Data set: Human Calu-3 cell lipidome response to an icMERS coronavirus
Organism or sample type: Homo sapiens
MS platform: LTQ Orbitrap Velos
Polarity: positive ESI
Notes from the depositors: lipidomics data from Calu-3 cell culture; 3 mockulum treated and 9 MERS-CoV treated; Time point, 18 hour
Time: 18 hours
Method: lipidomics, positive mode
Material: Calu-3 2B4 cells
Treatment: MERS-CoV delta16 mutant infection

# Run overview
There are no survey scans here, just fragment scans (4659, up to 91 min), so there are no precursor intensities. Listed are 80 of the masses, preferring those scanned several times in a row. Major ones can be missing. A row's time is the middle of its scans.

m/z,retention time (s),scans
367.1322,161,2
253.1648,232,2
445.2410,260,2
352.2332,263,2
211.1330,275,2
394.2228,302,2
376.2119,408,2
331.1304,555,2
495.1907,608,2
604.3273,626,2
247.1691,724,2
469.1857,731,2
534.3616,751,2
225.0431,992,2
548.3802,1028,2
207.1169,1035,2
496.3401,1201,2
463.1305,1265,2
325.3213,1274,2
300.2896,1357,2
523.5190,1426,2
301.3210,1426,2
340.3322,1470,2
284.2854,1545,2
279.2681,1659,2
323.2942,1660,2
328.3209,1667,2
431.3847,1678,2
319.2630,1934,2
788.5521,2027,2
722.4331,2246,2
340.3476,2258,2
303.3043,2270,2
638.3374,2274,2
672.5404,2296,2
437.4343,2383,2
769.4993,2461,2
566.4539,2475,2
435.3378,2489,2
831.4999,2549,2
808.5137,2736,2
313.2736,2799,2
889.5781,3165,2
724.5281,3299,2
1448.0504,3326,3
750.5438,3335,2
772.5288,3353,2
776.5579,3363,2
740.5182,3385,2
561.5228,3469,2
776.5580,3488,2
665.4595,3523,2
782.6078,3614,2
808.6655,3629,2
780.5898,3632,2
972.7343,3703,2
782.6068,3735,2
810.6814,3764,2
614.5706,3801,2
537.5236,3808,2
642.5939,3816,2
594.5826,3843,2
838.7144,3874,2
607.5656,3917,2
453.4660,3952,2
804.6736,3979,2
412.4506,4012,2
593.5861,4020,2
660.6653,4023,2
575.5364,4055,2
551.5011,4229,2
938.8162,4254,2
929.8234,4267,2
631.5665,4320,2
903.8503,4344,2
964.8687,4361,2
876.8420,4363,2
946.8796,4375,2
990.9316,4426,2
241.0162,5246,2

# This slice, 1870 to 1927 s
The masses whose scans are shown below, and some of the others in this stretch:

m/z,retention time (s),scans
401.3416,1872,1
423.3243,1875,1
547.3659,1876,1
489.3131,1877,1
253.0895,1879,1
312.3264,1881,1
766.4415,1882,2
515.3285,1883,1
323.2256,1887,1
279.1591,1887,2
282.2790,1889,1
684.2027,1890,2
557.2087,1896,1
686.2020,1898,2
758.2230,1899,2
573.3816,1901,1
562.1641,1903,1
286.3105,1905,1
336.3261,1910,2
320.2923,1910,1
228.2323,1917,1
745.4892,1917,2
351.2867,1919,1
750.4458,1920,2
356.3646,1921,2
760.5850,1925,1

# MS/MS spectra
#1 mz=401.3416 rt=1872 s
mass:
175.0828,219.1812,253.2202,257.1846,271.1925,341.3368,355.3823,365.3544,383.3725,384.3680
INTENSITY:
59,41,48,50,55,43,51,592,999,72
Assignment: The ion is C27H45O2+. This scan alone may not settle the call. Some main peaks are unassigned, so the spectrum may be mixed.

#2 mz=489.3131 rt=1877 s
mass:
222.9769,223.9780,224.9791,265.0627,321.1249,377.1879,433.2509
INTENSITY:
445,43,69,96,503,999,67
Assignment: Likely formula C29H45O4P ([M+H]+, ion C29H46O4P+).
Ranked candidates for C29H45O4P [M+H]+:
bis(2,4-ditert-butylphenyl) methyl phosphate, COP(=O)(Oc1ccc(C(C)(C)C)cc1C(C)(C)C)Oc1ccc(C(C)(C)C)cc1C(C)(C)C, p=0.37
none of these, p=0.63
Fragment ions:
433.2509 = C25H38O4P+
377.1879 = C21H30O4P+
321.1249 = C17H22O4P+
265.0627 = C13H14O4P+

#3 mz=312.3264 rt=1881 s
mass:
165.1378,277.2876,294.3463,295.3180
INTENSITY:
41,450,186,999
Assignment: Tentative composition C20H42NO+. This scan alone may not settle the call.

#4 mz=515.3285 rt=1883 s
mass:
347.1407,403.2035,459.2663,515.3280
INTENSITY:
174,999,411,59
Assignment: Likely formula C31H47O4P ([M+H]+, ion C31H48O4P+).
Fragment ions:
515.3280 = precursor
459.2663 = C27H40O4P+
403.2035 = C23H32O4P+
347.1407 = C19H24O4P+

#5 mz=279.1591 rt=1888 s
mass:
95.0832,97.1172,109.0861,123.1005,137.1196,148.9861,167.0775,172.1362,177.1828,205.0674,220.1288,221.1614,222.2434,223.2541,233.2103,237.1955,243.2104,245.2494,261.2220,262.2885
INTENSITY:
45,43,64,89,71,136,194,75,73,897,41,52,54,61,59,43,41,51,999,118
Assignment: The ion is C16H23O4+. This scan alone may not settle the call. Some main peaks are unassigned, so the spectrum may be mixed.

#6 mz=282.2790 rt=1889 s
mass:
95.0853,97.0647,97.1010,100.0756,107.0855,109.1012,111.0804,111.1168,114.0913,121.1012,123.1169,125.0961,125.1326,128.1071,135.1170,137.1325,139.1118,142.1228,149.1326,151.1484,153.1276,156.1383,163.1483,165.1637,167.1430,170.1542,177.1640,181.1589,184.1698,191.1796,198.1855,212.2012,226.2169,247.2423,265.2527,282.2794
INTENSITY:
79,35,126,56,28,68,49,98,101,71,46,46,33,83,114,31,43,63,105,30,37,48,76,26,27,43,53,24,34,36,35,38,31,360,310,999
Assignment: Tentatively the lipid FA 18:1 amide (C18H35NO, [M+H]+).
Fragment ions:
282.2794 = precursor
265.2527 = C18H33O+
247.2423 = C18H31+
226.2169 = C14H28NO+
212.2012 = C13H26NO+
198.1855 = C12H24NO+
184.1698 = C11H22NO+
181.1589 = C12H21O+
170.1542 = C10H20NO+
167.1430 = C11H19O+
165.1637 = C12H21+
156.1383 = C9H18NO+
153.1276 = C10H17O+
151.1484 = C11H19+
149.1326 = C11H17+
142.1228 = C8H16NO+
139.1118 = C9H15O+
137.1325 = C10H17+
135.1170 = C10H15+
128.1071 = C7H14NO+
125.1326 = C9H17+
125.0961 = C8H13O+
123.1169 = C9H15+
121.1012 = C9H13+
114.0913 = C6H12NO+
111.1168 = C8H15+
111.0804 = C7H11O+
109.1012 = C8H13+
107.0855 = C8H11+
100.0756 = C5H10NO+
97.1010 = C7H13+
97.0647 = C6H9O+
95.0853 = C7H11+

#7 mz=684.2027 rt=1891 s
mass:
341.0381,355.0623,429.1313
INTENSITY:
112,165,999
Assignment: Reads as siloxane background ion. This scan alone may not settle the call.

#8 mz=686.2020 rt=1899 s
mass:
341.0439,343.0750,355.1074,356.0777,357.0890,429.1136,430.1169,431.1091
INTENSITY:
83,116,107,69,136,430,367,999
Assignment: Reads as siloxane background ion. This scan alone may not settle the call.

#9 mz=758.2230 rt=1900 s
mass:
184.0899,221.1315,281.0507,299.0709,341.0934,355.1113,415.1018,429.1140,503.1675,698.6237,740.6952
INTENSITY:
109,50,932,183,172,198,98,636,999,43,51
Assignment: Reads as siloxane background ion. This scan alone may not settle the call.

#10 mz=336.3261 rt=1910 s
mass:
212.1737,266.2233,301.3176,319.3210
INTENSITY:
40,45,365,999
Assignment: The ion is C22H42NO+. This scan alone may not settle the call.

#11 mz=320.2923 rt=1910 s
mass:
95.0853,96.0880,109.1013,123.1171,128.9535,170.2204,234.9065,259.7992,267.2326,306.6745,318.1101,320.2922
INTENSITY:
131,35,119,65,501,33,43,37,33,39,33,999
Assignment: Tentative composition C19H39NNaO+. This ion alone may not settle the call.

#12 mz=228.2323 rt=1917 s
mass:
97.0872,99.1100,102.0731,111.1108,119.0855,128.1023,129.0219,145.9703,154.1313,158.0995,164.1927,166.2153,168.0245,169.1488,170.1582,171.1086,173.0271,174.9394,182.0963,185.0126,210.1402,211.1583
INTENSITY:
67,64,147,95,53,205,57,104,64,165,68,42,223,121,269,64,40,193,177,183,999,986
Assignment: The ion is C14H30NO+. This scan alone may not settle the call.

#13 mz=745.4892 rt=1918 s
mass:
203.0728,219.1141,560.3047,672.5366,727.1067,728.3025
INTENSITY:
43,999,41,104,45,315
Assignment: Tentative composition C44H65N4O6+. This ion alone may not settle the call.

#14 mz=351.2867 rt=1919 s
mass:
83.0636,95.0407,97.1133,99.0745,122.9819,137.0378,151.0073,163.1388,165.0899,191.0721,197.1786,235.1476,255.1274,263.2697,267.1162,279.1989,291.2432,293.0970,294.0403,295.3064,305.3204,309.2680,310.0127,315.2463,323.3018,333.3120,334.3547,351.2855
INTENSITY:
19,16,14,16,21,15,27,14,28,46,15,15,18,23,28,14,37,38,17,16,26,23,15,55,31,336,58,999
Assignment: Tentative composition C20H40NaO3+. This ion alone may not settle the call.

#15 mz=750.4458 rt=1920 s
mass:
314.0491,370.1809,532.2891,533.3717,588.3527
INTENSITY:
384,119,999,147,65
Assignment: Likely formula C44H61N3O6 ([M+Na]+, ion C44H61N3NaO6+). This scan alone may not settle the call.
Ranked candidates for C44H61N3O6 [M+Na]+:
CC(C)(C)c1cc(Cn2c(=O)n(Cc3cc(C(C)(C)C)c(O)c(C(C)(C)C)c3)c(=O)n(Cc3cc(C(C)(C)C)c(O)c(C(C)(C)C)c3)c2=O)ccc1O, p=0.17
none of these, p=0.83
Fragment ions:
533.3717 = C32H50N2NaO3+
532.2891 = C30H41N2NaO5+•
370.1809 = C25H24NO2+

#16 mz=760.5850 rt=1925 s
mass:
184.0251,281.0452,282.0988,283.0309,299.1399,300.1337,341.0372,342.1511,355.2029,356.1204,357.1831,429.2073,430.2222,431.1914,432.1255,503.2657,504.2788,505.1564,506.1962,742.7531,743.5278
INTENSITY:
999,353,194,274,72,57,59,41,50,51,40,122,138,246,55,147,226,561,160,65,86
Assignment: Probably PC 34:1, C42H82NO8P, as [M+H]+.

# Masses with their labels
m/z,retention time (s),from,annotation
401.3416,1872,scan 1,probably C27H45O2+ (the spectrum may be mixed)
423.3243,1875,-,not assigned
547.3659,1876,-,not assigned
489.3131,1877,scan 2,probably C29H45O4P [M+H]+
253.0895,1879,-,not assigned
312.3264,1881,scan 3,tentatively C20H42NO+
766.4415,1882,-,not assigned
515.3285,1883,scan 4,probably C31H47O4P [M+H]+
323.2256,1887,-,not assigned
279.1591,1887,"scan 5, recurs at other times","probably C16H23O4+ (the spectrum may be mixed) (perhaps background, or a peak's tail)"
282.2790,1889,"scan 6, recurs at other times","tentatively FA 18:1 amide, C18H35NO [M+H]+, usually a lab contaminant (perhaps background, or a peak's tail)"
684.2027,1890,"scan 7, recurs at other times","probably a siloxane background ion (perhaps background, or a peak's tail)"
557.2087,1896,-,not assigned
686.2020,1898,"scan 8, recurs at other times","probably a siloxane background ion (perhaps background, or a peak's tail)"
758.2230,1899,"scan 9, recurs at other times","probably a siloxane background ion (perhaps background, or a peak's tail)"
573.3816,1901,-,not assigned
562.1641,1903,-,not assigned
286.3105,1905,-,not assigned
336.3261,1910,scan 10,probably C22H42NO+
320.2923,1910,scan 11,tentatively C19H39NNaO+
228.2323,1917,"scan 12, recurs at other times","probably C14H30NO+ (perhaps background, or a peak's tail)"
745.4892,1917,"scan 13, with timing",probably [M+NH4]+ of the molecule that gives 750.4458 (C44H61N3O6)
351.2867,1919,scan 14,tentatively C20H40NaO3+
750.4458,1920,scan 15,probably C44H61N3O6 [M+Na]+
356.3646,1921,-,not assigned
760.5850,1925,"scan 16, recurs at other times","likely PC 34:1, C42H82NO8P [M+H]+ (perhaps background, or a peak's tail)"

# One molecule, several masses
- At 1920 s, 2 masses probably come from one molecule, C44H61N3O6: 750.4458 [M+Na]+ and 745.4892 [M+NH4]+.